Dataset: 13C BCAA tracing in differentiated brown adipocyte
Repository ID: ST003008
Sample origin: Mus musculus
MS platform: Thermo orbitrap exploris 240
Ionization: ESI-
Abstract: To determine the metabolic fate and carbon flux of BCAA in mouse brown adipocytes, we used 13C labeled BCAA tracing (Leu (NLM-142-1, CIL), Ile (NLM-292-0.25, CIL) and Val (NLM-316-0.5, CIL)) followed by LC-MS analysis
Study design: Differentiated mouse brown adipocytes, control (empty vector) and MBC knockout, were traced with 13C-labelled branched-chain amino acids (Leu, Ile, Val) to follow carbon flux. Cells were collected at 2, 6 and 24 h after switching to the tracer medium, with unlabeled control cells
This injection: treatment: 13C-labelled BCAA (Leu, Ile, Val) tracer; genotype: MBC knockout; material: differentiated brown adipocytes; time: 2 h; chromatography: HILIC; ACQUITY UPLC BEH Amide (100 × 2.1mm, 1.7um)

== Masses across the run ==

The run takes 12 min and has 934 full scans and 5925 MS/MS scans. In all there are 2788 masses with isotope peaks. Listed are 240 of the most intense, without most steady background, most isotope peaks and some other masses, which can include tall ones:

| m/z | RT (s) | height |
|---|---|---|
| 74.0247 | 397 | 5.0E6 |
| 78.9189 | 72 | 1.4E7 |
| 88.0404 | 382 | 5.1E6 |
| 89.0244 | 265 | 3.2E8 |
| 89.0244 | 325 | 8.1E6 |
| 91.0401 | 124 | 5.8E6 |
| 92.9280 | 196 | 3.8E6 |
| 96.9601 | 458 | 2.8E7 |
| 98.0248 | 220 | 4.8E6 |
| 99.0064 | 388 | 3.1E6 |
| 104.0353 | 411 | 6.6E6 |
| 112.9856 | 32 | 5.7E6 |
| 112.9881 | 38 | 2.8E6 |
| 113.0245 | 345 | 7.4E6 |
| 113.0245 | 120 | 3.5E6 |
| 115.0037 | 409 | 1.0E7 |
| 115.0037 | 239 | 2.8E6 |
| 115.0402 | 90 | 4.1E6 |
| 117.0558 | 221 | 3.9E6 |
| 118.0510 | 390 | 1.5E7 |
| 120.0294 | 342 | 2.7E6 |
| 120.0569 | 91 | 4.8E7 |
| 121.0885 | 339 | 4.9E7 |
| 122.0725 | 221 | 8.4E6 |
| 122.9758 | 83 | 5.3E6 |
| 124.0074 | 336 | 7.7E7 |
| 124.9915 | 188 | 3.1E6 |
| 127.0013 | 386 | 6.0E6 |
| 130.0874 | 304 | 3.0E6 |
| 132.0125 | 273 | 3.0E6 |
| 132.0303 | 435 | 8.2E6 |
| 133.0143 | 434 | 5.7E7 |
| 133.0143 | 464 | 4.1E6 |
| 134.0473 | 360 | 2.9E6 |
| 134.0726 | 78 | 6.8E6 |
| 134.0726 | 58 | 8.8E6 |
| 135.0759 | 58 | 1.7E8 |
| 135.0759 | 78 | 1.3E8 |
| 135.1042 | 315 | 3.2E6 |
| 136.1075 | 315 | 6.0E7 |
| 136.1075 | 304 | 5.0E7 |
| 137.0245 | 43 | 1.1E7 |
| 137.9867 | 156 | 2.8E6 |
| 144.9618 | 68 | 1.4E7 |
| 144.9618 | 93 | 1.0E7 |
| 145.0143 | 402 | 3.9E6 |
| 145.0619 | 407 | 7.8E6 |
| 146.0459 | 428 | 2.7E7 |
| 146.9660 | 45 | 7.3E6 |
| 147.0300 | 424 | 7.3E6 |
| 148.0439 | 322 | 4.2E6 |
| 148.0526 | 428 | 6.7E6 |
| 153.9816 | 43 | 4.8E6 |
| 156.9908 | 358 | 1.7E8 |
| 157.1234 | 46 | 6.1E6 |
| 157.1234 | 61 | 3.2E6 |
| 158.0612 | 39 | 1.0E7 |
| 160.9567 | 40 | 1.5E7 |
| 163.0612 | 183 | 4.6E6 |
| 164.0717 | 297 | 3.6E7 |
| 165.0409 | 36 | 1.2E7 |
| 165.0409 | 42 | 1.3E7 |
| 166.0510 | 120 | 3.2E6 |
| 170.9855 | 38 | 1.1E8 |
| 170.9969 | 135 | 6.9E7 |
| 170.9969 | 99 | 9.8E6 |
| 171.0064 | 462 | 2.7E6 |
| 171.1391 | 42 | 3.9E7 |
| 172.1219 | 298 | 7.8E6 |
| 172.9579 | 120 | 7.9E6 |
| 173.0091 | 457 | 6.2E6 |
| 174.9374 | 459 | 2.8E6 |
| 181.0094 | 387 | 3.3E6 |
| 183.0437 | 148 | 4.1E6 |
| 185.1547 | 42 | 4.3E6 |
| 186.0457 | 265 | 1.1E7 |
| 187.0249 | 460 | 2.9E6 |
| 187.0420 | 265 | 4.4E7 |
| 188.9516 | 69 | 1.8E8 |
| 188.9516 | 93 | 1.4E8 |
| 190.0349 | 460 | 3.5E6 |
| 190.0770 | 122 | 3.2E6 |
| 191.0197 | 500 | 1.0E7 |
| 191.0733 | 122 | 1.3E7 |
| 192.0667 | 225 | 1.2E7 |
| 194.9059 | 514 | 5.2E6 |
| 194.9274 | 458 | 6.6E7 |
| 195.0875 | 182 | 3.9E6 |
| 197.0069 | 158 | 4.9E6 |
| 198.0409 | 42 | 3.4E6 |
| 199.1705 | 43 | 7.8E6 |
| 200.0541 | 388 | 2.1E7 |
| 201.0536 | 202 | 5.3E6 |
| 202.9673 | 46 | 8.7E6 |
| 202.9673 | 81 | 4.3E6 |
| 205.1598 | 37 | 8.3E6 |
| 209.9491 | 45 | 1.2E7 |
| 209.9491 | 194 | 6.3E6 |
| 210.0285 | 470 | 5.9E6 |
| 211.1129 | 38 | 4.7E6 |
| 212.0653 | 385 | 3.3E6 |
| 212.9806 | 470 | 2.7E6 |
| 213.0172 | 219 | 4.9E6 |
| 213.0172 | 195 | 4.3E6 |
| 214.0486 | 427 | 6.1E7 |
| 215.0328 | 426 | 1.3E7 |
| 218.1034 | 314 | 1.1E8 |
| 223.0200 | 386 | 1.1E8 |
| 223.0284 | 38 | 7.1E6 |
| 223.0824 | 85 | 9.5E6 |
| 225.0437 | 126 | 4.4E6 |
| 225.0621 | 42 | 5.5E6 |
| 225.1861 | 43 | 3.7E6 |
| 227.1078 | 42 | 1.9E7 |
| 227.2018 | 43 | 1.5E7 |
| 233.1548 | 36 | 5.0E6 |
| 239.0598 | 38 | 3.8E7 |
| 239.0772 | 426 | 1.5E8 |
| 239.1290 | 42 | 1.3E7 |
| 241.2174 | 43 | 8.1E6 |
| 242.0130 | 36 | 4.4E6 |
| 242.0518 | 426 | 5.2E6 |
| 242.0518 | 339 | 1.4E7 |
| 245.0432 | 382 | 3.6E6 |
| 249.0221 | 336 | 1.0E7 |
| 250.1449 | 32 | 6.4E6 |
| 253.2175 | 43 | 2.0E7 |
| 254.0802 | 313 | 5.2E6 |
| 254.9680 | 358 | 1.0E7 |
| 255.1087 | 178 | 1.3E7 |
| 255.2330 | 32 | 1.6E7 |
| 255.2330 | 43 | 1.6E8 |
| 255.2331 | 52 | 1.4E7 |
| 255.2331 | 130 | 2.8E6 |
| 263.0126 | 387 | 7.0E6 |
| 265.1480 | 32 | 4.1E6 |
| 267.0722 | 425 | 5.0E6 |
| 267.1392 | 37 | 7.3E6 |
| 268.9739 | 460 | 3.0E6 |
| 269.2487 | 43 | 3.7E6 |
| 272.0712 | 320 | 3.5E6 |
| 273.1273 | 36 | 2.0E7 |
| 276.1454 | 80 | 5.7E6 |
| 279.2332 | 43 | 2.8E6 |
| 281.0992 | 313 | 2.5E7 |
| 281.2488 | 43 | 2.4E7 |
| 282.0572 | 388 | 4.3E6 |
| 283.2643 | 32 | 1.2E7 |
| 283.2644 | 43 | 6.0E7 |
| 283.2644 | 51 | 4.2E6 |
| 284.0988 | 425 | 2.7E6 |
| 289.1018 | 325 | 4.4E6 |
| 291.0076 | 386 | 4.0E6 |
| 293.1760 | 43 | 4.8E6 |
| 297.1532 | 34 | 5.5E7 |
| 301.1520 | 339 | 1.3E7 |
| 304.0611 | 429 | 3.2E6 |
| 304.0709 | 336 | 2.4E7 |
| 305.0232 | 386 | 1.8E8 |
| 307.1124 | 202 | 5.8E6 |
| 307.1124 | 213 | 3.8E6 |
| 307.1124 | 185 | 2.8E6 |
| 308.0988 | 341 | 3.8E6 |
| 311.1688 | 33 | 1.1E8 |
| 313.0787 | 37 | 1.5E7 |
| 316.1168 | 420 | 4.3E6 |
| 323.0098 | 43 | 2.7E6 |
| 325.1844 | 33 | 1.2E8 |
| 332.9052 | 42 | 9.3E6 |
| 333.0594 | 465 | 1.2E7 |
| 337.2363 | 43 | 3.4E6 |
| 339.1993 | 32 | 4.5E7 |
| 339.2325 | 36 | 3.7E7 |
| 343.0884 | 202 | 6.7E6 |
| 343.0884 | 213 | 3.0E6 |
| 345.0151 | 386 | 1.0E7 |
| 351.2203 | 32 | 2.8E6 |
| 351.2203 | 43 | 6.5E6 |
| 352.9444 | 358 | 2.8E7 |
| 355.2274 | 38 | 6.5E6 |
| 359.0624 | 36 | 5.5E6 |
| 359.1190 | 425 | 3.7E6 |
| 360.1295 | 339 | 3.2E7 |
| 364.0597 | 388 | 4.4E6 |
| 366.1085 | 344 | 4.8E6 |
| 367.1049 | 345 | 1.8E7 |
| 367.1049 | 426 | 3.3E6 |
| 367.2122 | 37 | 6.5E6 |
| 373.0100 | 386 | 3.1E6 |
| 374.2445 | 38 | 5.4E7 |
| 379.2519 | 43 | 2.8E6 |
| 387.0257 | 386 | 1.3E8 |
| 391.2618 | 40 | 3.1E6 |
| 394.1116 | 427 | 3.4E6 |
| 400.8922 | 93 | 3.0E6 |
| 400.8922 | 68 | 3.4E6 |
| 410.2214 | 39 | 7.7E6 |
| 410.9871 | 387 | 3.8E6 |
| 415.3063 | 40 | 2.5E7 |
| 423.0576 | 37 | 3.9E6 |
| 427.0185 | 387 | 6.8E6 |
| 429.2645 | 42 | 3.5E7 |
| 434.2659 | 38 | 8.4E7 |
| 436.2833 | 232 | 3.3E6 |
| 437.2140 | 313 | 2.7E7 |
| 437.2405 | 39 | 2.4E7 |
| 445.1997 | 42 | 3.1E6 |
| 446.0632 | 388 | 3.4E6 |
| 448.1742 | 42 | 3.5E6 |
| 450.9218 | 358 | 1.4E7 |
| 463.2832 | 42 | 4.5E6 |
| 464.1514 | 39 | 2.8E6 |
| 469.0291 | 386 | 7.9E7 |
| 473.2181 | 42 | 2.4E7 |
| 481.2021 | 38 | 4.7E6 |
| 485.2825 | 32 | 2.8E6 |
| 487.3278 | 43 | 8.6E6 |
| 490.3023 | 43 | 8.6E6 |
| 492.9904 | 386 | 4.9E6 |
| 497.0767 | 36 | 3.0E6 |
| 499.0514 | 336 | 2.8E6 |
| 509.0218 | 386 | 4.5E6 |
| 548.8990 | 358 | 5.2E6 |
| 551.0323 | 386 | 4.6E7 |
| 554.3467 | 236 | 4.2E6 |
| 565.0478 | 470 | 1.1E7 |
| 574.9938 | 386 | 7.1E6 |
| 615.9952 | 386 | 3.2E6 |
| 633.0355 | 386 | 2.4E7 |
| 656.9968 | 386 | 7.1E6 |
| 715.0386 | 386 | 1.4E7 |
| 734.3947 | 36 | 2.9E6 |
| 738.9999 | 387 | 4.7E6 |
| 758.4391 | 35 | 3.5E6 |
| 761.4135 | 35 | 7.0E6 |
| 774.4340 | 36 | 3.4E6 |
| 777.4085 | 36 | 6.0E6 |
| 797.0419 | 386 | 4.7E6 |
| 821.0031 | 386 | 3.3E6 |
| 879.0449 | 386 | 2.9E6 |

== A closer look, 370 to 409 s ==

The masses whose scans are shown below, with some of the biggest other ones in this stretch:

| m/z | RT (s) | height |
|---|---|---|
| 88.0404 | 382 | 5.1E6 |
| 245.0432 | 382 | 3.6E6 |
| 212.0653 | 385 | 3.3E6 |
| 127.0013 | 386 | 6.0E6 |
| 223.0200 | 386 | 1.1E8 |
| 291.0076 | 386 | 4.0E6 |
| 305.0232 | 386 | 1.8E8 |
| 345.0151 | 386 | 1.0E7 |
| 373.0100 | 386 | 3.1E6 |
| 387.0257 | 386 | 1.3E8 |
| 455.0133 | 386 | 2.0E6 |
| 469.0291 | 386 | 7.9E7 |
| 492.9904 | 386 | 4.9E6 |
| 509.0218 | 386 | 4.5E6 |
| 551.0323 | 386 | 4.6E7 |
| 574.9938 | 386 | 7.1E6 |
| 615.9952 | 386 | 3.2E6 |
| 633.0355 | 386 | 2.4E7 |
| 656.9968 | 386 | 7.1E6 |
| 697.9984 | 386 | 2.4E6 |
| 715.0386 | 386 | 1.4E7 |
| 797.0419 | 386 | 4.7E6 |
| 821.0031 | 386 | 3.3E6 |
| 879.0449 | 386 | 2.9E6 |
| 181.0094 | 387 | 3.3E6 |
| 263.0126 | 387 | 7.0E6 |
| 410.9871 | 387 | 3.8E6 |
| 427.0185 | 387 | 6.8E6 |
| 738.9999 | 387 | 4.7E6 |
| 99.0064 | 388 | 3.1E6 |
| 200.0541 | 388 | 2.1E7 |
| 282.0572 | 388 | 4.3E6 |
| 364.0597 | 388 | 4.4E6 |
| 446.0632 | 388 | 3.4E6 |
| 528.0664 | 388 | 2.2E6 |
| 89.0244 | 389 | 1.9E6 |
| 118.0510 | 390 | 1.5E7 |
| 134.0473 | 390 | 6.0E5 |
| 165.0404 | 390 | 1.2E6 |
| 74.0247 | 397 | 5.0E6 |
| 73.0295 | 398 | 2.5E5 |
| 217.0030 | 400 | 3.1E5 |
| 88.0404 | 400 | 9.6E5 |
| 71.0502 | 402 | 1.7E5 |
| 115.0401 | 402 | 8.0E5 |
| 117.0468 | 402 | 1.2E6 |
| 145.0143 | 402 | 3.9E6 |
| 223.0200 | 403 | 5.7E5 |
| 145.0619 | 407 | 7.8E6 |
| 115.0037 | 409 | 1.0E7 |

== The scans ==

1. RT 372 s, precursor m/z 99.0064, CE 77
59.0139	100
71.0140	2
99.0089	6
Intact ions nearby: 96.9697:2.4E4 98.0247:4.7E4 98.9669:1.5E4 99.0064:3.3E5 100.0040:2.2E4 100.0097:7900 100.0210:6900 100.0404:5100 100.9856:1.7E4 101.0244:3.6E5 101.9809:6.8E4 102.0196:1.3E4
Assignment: The ion is C4H3O3-.

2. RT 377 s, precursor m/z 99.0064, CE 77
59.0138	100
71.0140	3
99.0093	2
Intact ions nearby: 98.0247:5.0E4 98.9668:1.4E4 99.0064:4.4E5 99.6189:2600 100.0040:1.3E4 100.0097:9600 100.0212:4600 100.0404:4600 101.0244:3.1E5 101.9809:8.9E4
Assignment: The ion is C4H3O3-.

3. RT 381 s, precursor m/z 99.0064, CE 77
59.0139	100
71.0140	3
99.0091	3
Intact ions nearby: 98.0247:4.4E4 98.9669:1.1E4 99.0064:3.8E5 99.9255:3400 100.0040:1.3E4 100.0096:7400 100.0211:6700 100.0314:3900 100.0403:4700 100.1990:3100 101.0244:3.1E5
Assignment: The ion is C4H3O3-.

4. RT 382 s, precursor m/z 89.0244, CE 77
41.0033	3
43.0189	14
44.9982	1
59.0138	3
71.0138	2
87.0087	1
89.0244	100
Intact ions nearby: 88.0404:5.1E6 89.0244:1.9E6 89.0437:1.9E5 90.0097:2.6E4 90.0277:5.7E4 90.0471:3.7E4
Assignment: The ion is C3H5O3-.
Peak assignments: 89.0244 precursor; 71.0138 C3H3O2- (H2O lost); 59.0138 C2H3O2- (CH2O lost); 44.9982 CHO2- (C2H4O lost); 43.0189 C2H3O- (CH2O2 lost); 41.0033 C2HO- (CH4O2 lost)

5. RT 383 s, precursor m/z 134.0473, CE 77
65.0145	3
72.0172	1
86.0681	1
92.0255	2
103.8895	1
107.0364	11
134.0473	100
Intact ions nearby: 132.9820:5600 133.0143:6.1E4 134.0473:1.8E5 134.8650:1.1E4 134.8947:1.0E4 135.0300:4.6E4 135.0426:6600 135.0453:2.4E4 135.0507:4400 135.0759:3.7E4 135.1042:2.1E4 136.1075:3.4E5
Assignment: The ion is C5H4N5-.
Peak assignments: 134.0473 precursor; 107.0364 C4H3N4- (HCN lost); 92.0255 C4H2N3- (CH2N2 lost); 65.0145 C3HN2- (C2H3N3 lost)

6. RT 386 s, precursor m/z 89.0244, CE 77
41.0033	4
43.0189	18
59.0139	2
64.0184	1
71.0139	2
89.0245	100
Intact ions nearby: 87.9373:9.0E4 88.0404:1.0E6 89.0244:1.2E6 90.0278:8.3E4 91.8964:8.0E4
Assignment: The ion is C3H5O3-.
Peak assignments: 89.0245 precursor; 71.0139 C3H3O2- (H2O lost); 59.0139 C2H3O2- (CH2O lost); 43.0189 C2H3O- (CH2O2 lost); 41.0033 C2HO- (CH4O2 lost)

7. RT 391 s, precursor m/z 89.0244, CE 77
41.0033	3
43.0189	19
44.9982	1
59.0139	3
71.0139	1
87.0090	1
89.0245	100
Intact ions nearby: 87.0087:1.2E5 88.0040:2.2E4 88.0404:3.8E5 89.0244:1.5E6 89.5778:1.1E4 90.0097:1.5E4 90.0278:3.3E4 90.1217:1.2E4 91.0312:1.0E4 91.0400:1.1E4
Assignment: The ion is C3H5O3-.
Peak assignments: 89.0245 precursor; 71.0139 C3H3O2- (H2O lost); 59.0139 C2H3O2- (CH2O lost); 43.0189 C2H3O- (CH2O2 lost); 41.0033 C2HO- (CH4O2 lost)

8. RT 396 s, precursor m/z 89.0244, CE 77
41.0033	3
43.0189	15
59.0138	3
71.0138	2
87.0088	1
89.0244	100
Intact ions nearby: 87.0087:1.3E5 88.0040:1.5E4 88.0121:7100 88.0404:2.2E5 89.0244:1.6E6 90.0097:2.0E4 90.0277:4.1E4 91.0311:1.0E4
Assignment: The ion is C3H5O3-.
Peak assignments: 89.0244 precursor; 71.0138 C3H3O2- (H2O lost); 59.0138 C2H3O2- (CH2O lost); 43.0189 C2H3O- (CH2O2 lost); 41.0033 C2HO- (CH4O2 lost)

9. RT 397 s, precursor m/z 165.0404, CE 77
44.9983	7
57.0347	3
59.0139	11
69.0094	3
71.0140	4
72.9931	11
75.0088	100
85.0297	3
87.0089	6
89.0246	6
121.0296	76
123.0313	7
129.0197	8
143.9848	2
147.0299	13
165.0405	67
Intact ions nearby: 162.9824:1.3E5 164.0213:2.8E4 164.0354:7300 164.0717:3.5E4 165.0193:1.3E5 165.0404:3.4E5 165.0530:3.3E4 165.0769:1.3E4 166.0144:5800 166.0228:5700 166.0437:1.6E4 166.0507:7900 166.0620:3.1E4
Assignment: The ion is C5H9O6-. Likely class: Organooxygen compounds.
Peak assignments: 165.0405 precursor; 147.0299 C5H7O5- (H2O lost); 129.0197 C5H5O4- (2 H2O lost); 89.0246 C3H5O3- (C2H4O3 lost); 87.0089 C3H3O3- (C2H6O3 lost); 75.0088 C2H3O3- (C3H6O3 lost); 72.9931 C2HO3- (C3H8O3 lost); 59.0139 C2H3O2-; 44.9983 CHO2-

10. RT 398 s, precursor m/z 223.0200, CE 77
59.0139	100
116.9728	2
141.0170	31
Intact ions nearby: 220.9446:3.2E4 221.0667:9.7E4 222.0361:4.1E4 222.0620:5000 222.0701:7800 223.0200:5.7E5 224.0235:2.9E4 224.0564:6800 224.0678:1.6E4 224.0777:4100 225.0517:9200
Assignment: Reads as salt cluster ion (C6H9O6Na2-).

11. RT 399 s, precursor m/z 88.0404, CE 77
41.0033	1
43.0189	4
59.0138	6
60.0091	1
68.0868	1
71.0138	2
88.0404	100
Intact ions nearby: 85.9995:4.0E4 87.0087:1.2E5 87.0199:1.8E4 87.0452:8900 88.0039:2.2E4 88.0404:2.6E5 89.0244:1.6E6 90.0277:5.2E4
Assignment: Likely formula C3H7NO2 ([M-H]-, ion C3H6NO2-).
Peak assignments: 88.0404 precursor; 71.0138 C3H3O2- (NH3 lost); 60.0091 CH2NO2- (C2H4 lost); 59.0138 C2H3O2- (CH3N lost); 43.0189 C2H3O- (CH3NO lost); 41.0033 C2HO- (CH5NO lost)
Possible structures for C3H7NO2 [M-H]- (probability): Alanine, CC(N)C(=O)O (0.36); beta-Alanine, NCCC(=O)O (0.09); Lactamide, CC(O)C(N)=O (0.07); Sarcosine, CNCC(=O)O (0.03); not listed (0.45)

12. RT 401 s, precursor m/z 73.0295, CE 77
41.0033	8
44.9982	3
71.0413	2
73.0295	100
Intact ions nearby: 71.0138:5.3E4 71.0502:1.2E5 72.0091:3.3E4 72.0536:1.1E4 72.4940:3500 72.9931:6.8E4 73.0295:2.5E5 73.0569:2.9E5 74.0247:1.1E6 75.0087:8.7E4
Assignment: The ion is C3H5O2-. The spectrum may be mixed.
Peak assignments: 73.0295 precursor; 44.9982 CHO2- (C2H4 lost); 41.0033 C2HO- (CH4O lost)
Possible structures for C3H6O2 [M-H]- (probability): propionate, CCC(=O)O (0.11); Hydroxyacetone, CC(=O)CO (0.04); Methyl acetate, COC(C)=O (0.03); not listed (0.82)

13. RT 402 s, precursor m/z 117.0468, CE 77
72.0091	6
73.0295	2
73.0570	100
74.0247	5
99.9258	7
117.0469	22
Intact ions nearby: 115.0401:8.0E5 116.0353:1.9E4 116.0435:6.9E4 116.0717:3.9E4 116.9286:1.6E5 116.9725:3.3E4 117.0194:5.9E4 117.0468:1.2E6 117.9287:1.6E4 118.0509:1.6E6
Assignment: Best ion formula, uncertain: C5H7O3-. What was isolated is the M+2 isotope of that ion.

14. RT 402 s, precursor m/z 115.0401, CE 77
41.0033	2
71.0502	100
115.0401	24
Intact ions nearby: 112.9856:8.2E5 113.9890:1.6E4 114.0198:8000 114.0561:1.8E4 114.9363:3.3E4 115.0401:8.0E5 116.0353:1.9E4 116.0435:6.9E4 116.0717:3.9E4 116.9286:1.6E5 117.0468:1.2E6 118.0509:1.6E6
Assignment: Likely formula C5H8O3 ([M-H]-, ion C5H7O3-).
Peak assignments: 115.0401 precursor; 71.0502 C4H7O- (CO2 lost)
Possible structures for C5H8O3 [M-H]- (probability): 4-hydroxypent-2-enoic acid, CC(O)C=CC(=O)O (0.15); alpha-Ketoisovaleric acid, CC(C)C(=O)C(=O)O (0.08); 3-Oxopentanoic acid, CCC(=O)CC(=O)O (0.05); not listed (0.72)

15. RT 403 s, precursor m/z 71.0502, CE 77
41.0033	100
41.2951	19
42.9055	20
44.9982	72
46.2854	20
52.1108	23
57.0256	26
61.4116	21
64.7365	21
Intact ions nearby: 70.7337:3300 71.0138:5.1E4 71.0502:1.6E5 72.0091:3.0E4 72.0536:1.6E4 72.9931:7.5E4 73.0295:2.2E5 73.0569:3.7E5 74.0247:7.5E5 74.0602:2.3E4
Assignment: Appears at about the same time as scan 14, which has this ion among its fragments, so it may be a piece broken off in the ion source. From this scan alone: Best ion formula, uncertain: C4H7O-. Some main peaks are unassigned, so the spectrum may be mixed.

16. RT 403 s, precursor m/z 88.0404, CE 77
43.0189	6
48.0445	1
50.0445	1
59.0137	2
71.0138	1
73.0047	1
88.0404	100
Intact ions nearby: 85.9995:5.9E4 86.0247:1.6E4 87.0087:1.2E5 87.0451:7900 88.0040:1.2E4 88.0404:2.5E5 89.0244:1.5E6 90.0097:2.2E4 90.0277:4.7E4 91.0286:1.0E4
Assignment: Likely formula C3H7NO2 ([M-H]-, ion C3H6NO2-).
Peak assignments: 88.0404 precursor; 71.0138 C3H3O2- (NH3 lost); 59.0137 C2H3O2- (CH3N lost); 43.0189 C2H3O- (CH3NO lost)
Possible structures for C3H7NO2 [M-H]- (probability): Alanine, CC(N)C(=O)O (0.34); beta-Alanine, NCCC(=O)O (0.09); Lactamide, CC(O)C(N)=O (0.07); Sarcosine, CNCC(=O)O (0.03); not listed (0.47)

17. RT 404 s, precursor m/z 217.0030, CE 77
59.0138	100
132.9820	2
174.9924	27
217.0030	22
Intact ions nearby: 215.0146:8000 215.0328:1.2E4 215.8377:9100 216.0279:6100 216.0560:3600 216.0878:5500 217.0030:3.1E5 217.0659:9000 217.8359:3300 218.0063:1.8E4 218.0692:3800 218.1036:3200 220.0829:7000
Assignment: Mass differences fit C2H2O to 174.9924. Fragments with one fitting formula: 59.0138 C2H3O2-. No formula scored well. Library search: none.

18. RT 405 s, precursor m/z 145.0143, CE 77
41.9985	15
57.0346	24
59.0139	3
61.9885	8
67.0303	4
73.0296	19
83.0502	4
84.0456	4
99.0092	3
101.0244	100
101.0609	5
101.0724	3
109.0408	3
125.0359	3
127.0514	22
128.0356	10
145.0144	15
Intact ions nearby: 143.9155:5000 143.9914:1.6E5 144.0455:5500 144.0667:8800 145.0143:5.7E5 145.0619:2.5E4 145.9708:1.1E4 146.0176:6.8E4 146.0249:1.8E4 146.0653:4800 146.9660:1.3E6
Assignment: The ion is C5H5O5-.
Peak assignments: 145.0144 precursor; 101.0244 C4H5O3- (CO2 lost); 73.0296 C3H5O2- (C2O3 lost); 57.0346 C3H5O- (C2O4 lost)

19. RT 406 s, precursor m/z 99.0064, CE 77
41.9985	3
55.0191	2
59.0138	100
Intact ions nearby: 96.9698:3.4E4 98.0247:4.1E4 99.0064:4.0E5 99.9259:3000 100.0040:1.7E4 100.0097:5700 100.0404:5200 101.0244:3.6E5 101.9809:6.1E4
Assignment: The ion is C4H3O3-.

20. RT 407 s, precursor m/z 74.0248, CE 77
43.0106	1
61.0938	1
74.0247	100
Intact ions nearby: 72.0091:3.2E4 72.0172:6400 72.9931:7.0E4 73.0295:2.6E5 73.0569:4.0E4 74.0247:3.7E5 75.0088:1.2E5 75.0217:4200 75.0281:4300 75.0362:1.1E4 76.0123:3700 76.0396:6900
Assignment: The ion is C2H4NO2-. A better scan would help confirm this.

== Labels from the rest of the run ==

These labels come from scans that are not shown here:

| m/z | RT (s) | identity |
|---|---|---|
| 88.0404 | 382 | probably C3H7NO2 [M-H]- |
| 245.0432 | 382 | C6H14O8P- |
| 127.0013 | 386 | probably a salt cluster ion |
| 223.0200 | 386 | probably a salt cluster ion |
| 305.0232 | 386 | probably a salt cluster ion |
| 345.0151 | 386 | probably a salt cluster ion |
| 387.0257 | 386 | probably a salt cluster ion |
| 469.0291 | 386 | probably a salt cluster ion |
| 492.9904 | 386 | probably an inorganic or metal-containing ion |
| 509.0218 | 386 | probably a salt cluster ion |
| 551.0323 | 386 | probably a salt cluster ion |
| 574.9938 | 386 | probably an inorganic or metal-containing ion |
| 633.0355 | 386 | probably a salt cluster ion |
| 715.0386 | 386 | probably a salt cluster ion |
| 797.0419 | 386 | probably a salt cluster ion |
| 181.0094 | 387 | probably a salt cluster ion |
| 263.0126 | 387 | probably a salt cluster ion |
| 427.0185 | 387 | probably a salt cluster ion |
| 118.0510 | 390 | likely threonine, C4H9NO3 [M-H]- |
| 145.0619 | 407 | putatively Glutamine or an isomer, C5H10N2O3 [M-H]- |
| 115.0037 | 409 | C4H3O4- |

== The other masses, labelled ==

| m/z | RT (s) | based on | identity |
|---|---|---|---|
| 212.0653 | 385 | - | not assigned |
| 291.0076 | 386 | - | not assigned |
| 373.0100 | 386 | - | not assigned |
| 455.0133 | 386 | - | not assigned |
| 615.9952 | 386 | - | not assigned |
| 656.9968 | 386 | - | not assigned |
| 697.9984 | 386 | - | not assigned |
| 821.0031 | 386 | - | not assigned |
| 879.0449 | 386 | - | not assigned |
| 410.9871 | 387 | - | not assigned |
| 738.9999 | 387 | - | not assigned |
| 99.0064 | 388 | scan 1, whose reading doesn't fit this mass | not assigned |
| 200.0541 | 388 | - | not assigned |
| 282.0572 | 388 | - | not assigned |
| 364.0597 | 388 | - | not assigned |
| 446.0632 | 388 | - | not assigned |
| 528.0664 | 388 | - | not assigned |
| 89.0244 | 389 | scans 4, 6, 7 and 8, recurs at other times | C3H5O3- (perhaps background, or a peak's tail) |
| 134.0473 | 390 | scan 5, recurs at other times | C5H4N5- (perhaps background, or a peak's tail) |
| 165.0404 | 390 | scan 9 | C5H9O6- |
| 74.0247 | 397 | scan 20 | probably C2H4NO2- |
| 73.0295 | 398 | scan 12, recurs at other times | C3H5O2- (the spectrum may be mixed) (perhaps background, or a peak's tail) |
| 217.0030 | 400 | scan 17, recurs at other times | not assigned (perhaps background, or a peak's tail) |
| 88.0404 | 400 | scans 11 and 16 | probably C3H7NO2 [M-H]- |
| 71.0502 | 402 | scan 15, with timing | C4H7O-, probably an in-source fragment of the molecule that gives 115.0401 (C5H8O3) |
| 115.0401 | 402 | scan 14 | probably C5H8O3 [M-H]- |
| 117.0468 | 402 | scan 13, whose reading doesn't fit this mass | not assigned |
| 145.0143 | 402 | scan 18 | C5H5O5- |
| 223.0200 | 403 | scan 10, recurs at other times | probably a salt cluster ion (perhaps background, or a peak's tail) |

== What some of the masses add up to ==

- At 402 s, 2 masses probably come from one molecule, C5H8O3: 115.0401 [M-H]- and 71.0502 fragment.